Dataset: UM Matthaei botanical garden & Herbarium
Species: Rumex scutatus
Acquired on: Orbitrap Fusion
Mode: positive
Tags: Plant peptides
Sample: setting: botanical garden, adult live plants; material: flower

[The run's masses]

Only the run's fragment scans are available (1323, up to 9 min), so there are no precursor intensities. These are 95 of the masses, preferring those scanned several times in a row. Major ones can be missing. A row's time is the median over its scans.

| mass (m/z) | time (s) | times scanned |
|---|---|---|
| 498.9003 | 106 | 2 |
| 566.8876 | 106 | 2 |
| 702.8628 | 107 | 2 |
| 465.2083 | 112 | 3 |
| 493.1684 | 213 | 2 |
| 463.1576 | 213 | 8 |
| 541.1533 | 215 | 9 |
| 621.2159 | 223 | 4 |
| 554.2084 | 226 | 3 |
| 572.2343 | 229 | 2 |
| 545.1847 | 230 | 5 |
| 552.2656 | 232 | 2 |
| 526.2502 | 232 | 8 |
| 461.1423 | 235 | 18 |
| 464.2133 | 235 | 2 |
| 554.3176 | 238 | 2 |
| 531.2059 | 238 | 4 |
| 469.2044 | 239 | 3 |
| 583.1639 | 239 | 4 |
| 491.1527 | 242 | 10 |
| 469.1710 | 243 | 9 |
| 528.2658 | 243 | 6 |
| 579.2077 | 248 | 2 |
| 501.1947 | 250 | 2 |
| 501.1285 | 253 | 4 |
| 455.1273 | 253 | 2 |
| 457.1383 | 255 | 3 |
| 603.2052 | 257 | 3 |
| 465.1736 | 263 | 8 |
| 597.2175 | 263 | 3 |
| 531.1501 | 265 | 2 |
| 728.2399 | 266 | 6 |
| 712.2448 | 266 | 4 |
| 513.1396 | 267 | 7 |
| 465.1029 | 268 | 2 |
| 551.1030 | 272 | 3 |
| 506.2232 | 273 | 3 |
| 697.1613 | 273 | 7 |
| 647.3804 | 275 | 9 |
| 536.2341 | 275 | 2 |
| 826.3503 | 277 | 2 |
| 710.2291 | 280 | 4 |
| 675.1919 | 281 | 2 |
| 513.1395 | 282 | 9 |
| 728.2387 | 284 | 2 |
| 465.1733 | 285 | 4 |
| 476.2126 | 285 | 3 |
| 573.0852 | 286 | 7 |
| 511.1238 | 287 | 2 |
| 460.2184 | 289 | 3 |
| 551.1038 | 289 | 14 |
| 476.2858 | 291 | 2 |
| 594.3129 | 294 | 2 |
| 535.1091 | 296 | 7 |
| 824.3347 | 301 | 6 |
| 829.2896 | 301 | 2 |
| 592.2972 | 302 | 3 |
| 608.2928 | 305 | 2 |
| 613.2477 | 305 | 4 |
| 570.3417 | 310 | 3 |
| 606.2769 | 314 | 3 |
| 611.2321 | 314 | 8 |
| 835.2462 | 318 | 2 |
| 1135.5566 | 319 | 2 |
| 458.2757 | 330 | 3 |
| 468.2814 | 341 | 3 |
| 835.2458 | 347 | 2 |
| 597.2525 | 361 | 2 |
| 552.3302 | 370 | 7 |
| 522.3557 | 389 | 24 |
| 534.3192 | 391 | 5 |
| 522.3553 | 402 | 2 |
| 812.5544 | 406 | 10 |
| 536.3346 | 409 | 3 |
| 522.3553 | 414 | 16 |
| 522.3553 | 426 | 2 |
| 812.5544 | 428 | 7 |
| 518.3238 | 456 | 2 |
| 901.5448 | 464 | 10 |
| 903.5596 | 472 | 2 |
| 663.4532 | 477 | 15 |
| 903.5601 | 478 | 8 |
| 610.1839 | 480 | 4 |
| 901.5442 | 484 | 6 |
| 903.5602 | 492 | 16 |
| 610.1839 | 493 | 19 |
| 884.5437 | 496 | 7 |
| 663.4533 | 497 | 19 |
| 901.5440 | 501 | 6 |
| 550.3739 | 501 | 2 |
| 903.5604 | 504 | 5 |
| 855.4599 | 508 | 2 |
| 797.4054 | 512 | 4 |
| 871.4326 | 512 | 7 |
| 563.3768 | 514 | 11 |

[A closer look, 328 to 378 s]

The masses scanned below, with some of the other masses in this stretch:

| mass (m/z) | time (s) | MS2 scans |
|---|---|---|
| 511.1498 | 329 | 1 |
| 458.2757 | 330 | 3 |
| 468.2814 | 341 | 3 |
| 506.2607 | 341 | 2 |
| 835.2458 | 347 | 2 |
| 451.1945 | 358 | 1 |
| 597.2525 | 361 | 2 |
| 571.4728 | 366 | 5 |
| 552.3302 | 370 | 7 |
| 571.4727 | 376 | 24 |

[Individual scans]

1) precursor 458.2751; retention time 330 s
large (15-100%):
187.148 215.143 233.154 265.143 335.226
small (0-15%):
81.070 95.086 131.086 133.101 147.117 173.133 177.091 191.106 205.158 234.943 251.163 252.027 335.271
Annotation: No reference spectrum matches. Formula candidates: C23H40NO8+ 0.63. Assuming C23H40NO8+: peaks explained: 265.143 C15H21O4+, 233.154 C15H21O2+, 215.143 C15H19O+, 205.158 C14H21O+, 191.106 C12H15O2+, 187.148 C14H19+, 177.091 C11H13O2+, 173.133 C13H17+, 147.117 C11H15+, 133.101 C10H13+, 131.086 C10H11+, 95.086 C7H11+, 81.070 C6H9+.

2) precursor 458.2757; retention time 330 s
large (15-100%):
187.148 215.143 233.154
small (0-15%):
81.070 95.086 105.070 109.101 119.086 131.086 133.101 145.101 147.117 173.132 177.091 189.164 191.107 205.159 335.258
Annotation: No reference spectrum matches. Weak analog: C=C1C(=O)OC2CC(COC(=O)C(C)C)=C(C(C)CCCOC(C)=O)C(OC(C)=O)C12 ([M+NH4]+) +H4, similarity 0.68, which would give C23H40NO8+. Formula candidates: C23H40NO8+ 0.70; C24H44NO3S2+ 0.13. Top candidate: [M+NH4]+ of C23H36O8. Assuming C23H40NO8+: assigned product ions: 335.258 C21H35O3+, 233.154 C15H21O2+, 215.143 C15H19O+, 205.159 C14H21O+, 191.107 C12H15O2+, 189.164 C14H21+, 187.148 C14H19+, 177.091 C11H13O2+, 147.117 C11H15+, 133.101 C10H13+, 119.086 C9H11+, 95.086 C7H11+, 81.070 C6H9+.

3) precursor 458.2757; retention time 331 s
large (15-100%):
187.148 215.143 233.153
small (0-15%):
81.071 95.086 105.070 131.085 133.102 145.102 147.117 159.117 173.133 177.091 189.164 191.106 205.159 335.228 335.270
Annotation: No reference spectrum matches. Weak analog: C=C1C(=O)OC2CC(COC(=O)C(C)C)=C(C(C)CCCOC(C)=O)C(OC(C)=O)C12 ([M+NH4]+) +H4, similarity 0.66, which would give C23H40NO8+. Formula candidates: C23H40NO8+ 0.73. Assuming C23H40NO8+: fragment formulas: 233.153 C15H21O2+, 215.143 C15H19O+, 205.159 C14H21O+, 191.106 C12H15O2+, 189.164 C14H21+, 187.148 C14H19+, 177.091 C11H13O2+, 173.133 C13H17+, 159.117 C12H15+, 147.117 C11H15+, 145.102 C11H13+, 133.102 C10H13+, 105.070 C8H9+, 95.086 C7H11+, 81.071 C6H9+.

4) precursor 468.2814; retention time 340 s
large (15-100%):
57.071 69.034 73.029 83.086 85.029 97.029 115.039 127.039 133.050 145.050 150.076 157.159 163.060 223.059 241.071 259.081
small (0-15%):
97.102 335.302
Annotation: Tentatively CC(C)=CCCC(C)CCOC1OC(COC2OCC(O)C(O)C2O)C(O)C(O)C1O or a related isomer (C21H38O10, [M+NH4]+).
Possible structures for C21H38O10 [M+NH4]+ (probability): 0.18 CC(C)=CCCC(C)CCOC1OC(COC2OCC(O)C(O)C2O)C(O)C(O)C1O; 0.82 something else
Peak formulas, by exact mass: 241.071 = C11H13O6+; 223.059 = C11H11O5+; 163.060 = C6H11O5+; 157.159 = C10H21O+; 150.076 = C5H12NO4+; 145.050 = C6H9O4+; 133.050 = C5H9O4+; 127.039 = C6H7O3+; 115.039 = C5H7O3+; 97.102 = C7H13+; 97.029 = C5H5O2+; 85.029 = C4H5O2+; 83.086 = C6H11+; 73.029 = C3H5O2+; 69.034 = C4H5O+; 57.071 = C4H9+

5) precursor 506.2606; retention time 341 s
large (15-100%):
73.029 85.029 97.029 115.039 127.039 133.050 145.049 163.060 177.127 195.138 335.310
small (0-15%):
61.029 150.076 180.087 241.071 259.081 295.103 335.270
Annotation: Ion C23H40NO11+, likely [M+NH4]+ of C23H36O11; structure open.
Peak formulas, by exact mass: 295.103 = C11H19O9+; 259.081 = C11H15O7+; 241.071 = C11H13O6+; 195.138 = C12H19O2+; 180.087 = C6H14NO5+; 177.127 = C12H17O+; 163.060 = C6H11O5+; 150.076 = C5H12NO4+; 145.049 = C6H9O4+; 133.050 = C5H9O4+; 127.039 = C6H7O3+; 115.039 = C5H7O3+; 97.029 = C5H5O2+; 85.029 = C4H5O2+; 73.029 = C3H5O2+; 61.029 = C2H5O2+

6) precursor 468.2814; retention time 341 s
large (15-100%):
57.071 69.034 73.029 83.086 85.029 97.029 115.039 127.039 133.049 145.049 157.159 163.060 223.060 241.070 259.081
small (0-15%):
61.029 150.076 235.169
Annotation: Ion C21H42NO10+, likely [M+NH4]+ of C21H38O10; structure open.
Peak formulas, by exact mass: 241.070 = C11H13O6+; 235.169 = C15H23O2+; 223.060 = C11H11O5+; 163.060 = C6H11O5+; 157.159 = C10H21O+; 150.076 = C5H12NO4+; 145.049 = C6H9O4+; 133.049 = C5H9O4+; 127.039 = C6H7O3+; 115.039 = C5H7O3+; 97.029 = C5H5O2+; 85.029 = C4H5O2+; 83.086 = C6H11+; 73.029 = C3H5O2+; 69.034 = C4H5O+; 61.029 = C2H5O2+; 57.071 = C4H9+

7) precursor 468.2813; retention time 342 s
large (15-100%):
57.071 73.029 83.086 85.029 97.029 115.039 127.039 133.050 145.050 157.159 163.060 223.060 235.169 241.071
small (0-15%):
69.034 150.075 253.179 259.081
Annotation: Tentatively CC(C)=CCCC(C)CCOC1OC(COC2OCC(O)C(O)C2O)C(O)C(O)C1O or a related isomer (C21H38O10, [M+NH4]+).
Possible structures for C21H38O10 [M+NH4]+ (probability): 0.18 CC(C)=CCCC(C)CCOC1OC(COC2OCC(O)C(O)C2O)C(O)C(O)C1O; 0.82 something else
Peak formulas, by exact mass: 253.179 = C15H25O3+; 241.071 = C11H13O6+; 235.169 = C15H23O2+; 223.060 = C11H11O5+; 163.060 = C6H11O5+; 157.159 = C10H21O+; 145.050 = C6H9O4+; 133.050 = C5H9O4+; 127.039 = C6H7O3+; 115.039 = C5H7O3+; 97.029 = C5H5O2+; 85.029 = C4H5O2+; 83.086 = C6H11+; 73.029 = C3H5O2+; 69.034 = C4H5O+; 57.071 = C4H9+

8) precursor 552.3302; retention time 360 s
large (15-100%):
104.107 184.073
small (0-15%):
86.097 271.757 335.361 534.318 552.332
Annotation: A weak lead: LPC 18:2;O2, C26H50NO9P, [M+H]+.
Peak formulas, by exact mass: 552.332 = C26H51NO9P+ precursor; 534.318 = C26H49NO8P+ loss of H2O; 184.073 = C5H15NO4P+; 104.107 = C5H14NO+

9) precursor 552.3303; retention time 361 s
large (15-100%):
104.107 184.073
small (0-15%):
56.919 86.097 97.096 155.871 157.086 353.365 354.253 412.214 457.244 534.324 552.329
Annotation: A weak lead: LPC 18:2;O2, C26H50NO9P, [M+H]+.
Peak formulas, by exact mass: 552.329 = C26H51NO9P+ precursor; 184.073 = C5H15NO4P+; 104.107 = C5H14NO+; 86.097 = C5H12N+

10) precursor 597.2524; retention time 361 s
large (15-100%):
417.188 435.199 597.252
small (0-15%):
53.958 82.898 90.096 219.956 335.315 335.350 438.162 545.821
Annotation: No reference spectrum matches. No formula scored well. Losses from the precursor: C6H10O5 to 435.199, C6H12O6 to 417.188.

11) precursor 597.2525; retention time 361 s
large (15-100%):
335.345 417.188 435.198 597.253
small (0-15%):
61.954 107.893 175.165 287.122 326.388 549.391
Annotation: Tentative composition C27H42NaO13+. Another ion of the same compound would help confirm this.
Peak formulas, by exact mass: 597.253 = C27H42NaO13+ precursor; 435.198 = C21H32NaO8+ loss of C6H10O5; 417.188 = C21H30NaO7+ loss of C6H12O6

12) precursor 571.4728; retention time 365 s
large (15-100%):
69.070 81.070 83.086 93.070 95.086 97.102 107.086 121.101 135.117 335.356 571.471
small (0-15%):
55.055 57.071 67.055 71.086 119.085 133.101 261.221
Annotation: Tentative composition C37H63O4+.
Peak formulas, by exact mass: 571.471 = C37H63O4+ precursor; 261.221 = C18H29O+; 135.117 = C10H15+; 133.101 = C10H13+; 121.101 = C9H13+; 119.085 = C9H11+; 107.086 = C8H11+; 97.102 = C7H13+; 95.086 = C7H11+; 93.070 = C7H9+; 83.086 = C6H11+; 81.070 = C6H9+; 71.086 = C5H11+; 69.070 = C5H9+; 67.055 = C5H7+; 57.071 = C4H9+; 55.055 = C4H7+

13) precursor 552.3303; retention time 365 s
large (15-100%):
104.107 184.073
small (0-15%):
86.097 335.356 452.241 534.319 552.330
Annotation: A weak lead: LPC 18:2;O2, C26H50NO9P, [M+H]+.
Peak formulas, by exact mass: 552.330 = C26H51NO9P+ precursor; 184.073 = C5H15NO4P+; 104.107 = C5H14NO+; 86.097 = C5H12N+

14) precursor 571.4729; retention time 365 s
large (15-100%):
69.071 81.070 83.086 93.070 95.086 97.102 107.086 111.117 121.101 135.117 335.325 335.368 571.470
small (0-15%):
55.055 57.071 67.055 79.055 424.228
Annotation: Tentative composition C37H63O4+.
Peak formulas, by exact mass: 571.470 = C37H63O4+ precursor; 335.368 = C24H47+; 135.117 = C10H15+; 121.101 = C9H13+; 111.117 = C8H15+; 107.086 = C8H11+; 97.102 = C7H13+; 95.086 = C7H11+; 93.070 = C7H9+; 83.086 = C6H11+; 81.070 = C6H9+; 79.055 = C6H7+; 69.071 = C5H9+; 67.055 = C5H7+; 57.071 = C4H9+; 55.055 = C4H7+

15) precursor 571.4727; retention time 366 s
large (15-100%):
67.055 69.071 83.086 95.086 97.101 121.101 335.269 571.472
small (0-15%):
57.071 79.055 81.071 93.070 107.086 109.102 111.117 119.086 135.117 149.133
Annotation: Tentative composition C37H63O4+.
Peak formulas, by exact mass: 571.472 = C37H63O4+ precursor; 149.133 = C11H17+; 135.117 = C10H15+; 121.101 = C9H13+; 119.086 = C9H11+; 111.117 = C8H15+; 109.102 = C8H13+; 107.086 = C8H11+; 97.101 = C7H13+; 95.086 = C7H11+; 93.070 = C7H9+; 83.086 = C6H11+; 81.071 = C6H9+; 79.055 = C6H7+; 69.071 = C5H9+; 67.055 = C5H7+; 57.071 = C4H9+

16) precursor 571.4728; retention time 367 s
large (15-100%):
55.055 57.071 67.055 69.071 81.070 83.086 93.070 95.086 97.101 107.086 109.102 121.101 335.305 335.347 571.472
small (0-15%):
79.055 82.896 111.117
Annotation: Tentative composition C37H63O4+.
Peak formulas, by exact mass: 571.472 = C37H63O4+ precursor; 121.101 = C9H13+; 111.117 = C8H15+; 109.102 = C8H13+; 107.086 = C8H11+; 97.101 = C7H13+; 95.086 = C7H11+; 93.070 = C7H9+; 83.086 = C6H11+; 81.070 = C6H9+; 79.055 = C6H7+; 69.071 = C5H9+; 67.055 = C5H7+; 57.071 = C4H9+; 55.055 = C4H7+

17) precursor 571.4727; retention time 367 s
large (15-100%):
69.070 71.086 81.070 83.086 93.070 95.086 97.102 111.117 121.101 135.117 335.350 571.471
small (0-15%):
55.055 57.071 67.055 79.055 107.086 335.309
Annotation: Tentative composition C37H63O4+.
Peak formulas, by exact mass: 571.471 = C37H63O4+ precursor; 135.117 = C10H15+; 121.101 = C9H13+; 111.117 = C8H15+; 107.086 = C8H11+; 97.102 = C7H13+; 95.086 = C7H11+; 93.070 = C7H9+; 83.086 = C6H11+; 81.070 = C6H9+; 79.055 = C6H7+; 71.086 = C5H11+; 69.070 = C5H9+; 67.055 = C5H7+; 57.071 = C4H9+; 55.055 = C4H7+

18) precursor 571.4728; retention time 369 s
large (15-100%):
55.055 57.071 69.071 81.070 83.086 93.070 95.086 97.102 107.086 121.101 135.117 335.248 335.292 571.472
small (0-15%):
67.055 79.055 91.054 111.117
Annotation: Tentative composition C37H63O4+.
Peak formulas, by exact mass: 571.472 = C37H63O4+ precursor; 135.117 = C10H15+; 121.101 = C9H13+; 111.117 = C8H15+; 107.086 = C8H11+; 97.102 = C7H13+; 95.086 = C7H11+; 93.070 = C7H9+; 91.054 = C7H7+; 83.086 = C6H11+; 81.070 = C6H9+; 79.055 = C6H7+; 69.071 = C5H9+; 67.055 = C5H7+; 57.071 = C4H9+; 55.055 = C4H7+

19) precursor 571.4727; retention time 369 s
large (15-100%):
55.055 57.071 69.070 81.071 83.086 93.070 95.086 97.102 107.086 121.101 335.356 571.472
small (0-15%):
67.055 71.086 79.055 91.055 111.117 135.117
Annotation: Tentative composition C37H63O4+.
Peak formulas, by exact mass: 571.472 = C37H63O4+ precursor; 135.117 = C10H15+; 121.101 = C9H13+; 111.117 = C8H15+; 107.086 = C8H11+; 97.102 = C7H13+; 95.086 = C7H11+; 93.070 = C7H9+; 91.055 = C7H7+; 83.086 = C6H11+; 81.071 = C6H9+; 79.055 = C6H7+; 71.086 = C5H11+; 69.070 = C5H9+; 67.055 = C5H7+; 57.071 = C4H9+; 55.055 = C4H7+

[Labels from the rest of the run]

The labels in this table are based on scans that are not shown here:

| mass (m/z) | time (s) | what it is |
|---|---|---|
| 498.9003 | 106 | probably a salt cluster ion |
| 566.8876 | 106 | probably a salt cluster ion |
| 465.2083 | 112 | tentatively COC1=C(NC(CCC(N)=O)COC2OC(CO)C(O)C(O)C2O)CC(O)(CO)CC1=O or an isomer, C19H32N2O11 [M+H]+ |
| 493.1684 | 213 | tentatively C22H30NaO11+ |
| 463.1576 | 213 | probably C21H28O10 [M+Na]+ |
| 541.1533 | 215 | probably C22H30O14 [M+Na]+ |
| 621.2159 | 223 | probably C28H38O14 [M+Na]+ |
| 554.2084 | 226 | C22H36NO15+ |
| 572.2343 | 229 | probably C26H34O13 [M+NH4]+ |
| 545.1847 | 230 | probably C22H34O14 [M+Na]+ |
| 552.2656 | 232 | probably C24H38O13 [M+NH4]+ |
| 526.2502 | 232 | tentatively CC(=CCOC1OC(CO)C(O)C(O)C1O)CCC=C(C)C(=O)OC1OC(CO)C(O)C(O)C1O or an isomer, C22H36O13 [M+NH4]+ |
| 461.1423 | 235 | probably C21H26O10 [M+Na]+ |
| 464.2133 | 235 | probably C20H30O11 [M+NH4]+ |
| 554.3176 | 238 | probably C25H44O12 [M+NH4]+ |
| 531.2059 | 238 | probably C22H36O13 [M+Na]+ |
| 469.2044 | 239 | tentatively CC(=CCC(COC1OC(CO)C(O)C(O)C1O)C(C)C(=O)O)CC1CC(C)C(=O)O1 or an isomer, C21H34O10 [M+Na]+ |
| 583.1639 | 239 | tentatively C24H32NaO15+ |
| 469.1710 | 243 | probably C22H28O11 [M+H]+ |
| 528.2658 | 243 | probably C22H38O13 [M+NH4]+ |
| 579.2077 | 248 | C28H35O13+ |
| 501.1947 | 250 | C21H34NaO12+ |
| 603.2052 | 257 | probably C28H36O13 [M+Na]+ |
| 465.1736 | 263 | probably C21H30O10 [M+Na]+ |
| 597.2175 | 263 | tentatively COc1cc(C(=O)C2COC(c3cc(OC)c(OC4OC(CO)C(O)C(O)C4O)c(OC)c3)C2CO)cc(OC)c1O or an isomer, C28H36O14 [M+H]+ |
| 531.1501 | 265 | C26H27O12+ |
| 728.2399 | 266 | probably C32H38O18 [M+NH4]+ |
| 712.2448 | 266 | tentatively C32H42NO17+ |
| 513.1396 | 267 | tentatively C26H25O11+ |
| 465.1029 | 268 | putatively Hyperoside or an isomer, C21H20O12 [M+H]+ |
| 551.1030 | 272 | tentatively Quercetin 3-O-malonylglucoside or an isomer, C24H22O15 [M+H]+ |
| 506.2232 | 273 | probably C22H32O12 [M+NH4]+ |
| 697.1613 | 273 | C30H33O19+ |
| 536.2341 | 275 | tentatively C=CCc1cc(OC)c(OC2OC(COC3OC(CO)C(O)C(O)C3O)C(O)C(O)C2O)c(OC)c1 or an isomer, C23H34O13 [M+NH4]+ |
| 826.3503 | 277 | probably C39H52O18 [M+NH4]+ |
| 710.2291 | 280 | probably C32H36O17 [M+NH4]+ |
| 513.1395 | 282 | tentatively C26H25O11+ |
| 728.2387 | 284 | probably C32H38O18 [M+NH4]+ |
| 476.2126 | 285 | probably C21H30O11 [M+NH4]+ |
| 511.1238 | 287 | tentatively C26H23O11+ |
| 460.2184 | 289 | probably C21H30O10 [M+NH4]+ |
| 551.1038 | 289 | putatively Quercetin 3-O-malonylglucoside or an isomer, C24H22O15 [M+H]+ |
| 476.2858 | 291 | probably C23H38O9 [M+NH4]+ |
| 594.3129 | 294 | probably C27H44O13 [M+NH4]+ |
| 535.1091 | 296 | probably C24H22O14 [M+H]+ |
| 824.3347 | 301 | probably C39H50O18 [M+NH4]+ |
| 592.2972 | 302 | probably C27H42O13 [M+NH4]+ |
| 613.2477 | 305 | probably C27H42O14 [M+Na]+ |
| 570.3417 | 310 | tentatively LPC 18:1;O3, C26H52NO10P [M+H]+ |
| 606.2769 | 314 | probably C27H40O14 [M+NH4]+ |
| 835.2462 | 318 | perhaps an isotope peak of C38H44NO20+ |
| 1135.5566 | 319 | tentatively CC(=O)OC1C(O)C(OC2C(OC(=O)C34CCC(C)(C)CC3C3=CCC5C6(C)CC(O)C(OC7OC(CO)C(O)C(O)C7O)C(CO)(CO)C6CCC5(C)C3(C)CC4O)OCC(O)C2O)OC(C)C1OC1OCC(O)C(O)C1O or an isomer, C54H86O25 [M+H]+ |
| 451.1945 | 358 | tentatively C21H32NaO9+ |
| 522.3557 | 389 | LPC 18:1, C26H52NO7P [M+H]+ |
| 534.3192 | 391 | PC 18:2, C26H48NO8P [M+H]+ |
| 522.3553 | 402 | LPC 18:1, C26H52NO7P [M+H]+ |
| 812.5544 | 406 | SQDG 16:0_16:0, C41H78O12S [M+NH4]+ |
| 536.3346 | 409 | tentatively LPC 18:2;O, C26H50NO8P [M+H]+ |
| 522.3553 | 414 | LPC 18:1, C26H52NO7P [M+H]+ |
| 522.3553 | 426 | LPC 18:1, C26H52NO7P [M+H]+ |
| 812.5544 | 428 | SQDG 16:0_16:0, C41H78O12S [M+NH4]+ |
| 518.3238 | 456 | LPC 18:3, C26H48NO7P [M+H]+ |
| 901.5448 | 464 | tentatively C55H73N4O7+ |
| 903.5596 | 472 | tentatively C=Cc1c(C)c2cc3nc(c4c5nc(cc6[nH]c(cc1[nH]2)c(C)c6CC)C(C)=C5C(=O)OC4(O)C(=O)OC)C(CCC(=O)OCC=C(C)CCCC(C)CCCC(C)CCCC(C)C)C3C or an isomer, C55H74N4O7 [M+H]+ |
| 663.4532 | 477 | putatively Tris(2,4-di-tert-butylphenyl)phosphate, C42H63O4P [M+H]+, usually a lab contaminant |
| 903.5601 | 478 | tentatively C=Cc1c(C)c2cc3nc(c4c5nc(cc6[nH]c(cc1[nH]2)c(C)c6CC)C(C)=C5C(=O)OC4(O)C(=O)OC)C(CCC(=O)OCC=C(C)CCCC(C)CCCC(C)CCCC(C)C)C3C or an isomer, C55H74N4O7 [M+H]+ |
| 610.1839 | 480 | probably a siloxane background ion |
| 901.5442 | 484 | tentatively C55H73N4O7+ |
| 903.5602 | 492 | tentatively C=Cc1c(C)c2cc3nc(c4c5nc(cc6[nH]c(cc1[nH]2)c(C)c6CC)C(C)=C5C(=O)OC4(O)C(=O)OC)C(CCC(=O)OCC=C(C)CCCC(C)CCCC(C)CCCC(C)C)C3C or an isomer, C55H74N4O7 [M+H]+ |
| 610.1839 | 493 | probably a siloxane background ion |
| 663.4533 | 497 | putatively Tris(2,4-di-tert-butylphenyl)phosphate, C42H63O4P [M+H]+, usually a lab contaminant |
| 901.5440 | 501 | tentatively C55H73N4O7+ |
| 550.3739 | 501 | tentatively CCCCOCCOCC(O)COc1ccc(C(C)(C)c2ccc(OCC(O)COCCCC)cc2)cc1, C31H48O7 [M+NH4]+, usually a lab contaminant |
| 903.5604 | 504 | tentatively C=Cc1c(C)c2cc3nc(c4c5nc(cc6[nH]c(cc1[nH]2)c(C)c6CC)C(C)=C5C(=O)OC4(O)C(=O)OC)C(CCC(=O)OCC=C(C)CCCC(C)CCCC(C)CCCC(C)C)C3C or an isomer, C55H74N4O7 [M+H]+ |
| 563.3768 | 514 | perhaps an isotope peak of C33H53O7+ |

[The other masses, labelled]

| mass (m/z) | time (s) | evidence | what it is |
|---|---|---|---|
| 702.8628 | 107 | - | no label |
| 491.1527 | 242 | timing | probably [M+Na]+ of the molecule that gives 469.1710 (C22H28O11) |
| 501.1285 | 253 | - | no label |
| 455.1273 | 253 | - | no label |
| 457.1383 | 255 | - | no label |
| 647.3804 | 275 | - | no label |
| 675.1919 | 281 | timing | probably [M+H-2H2O]+ of the molecule that gives 728.2387 (C32H38O18) |
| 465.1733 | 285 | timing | probably [M+Na]+ of the molecule that gives 460.2184 (C21H30O10) |
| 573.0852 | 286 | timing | probably [M+Na]+ of the molecule that gives 551.1038 (putatively Quercetin 3-O-malonylglucoside or an isomer) |
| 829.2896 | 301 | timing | probably [M+Na]+ of the molecule that gives 824.3347 (C39H50O18) |
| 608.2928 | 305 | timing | probably [M+NH4]+ of the molecule that gives 613.2477 (C27H42O14) |
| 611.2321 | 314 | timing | probably [M+Na]+ of the molecule that gives 606.2769 (C27H40O14) |
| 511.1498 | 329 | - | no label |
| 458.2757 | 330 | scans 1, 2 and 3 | no label |
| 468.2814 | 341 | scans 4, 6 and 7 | tentatively CC(C)=CCCC(C)CCOC1OC(COC2OCC(O)C(O)C2O)C(O)C(O)C1O or an isomer, C21H38O10 [M+NH4]+ |
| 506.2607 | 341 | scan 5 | probably C23H36O11 [M+NH4]+ |
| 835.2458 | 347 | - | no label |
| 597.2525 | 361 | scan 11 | tentatively C27H42NaO13+ |
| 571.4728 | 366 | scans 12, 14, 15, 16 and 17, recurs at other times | tentatively C37H63O4+ (perhaps background, or a peak's tail) |
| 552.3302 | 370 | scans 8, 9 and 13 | tentatively LPC 18:2;O2, C26H50NO9P [M+H]+ |
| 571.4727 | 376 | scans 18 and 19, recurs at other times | tentatively C37H63O4+ (perhaps background, or a peak's tail) |
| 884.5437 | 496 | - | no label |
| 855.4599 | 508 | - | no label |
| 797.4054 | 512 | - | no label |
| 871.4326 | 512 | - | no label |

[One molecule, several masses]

- At 243 s, 2 masses probably come from one molecule, C22H28O11: 469.1710 [M+H]+ and 491.1527 [M+Na]+.
- At 284 s, 2 masses probably come from one molecule, C32H38O18: 728.2387 [M+NH4]+ and 675.1919 [M+H-2H2O]+.
- At 289 s, 2 masses probably come from one molecule, C21H30O10: 460.2184 [M+NH4]+ and 465.1733 [M+Na]+.
- At 289 s, 2 masses probably come from one molecule, putatively Quercetin 3-O-malonylglucoside or an isomer (C24H22O15): 551.1038 [M+H]+ and 573.0852 [M+Na]+.
- At 301 s, 2 masses probably come from one molecule, C39H50O18: 824.3347 [M+NH4]+ and 829.2896 [M+Na]+.
- At 305 s, 2 masses probably come from one molecule, C27H42O14: 613.2477 [M+Na]+ and 608.2928 [M+NH4]+.
- At 314 s, 2 masses probably come from one molecule, C27H40O14: 606.2769 [M+NH4]+ and 611.2321 [M+Na]+.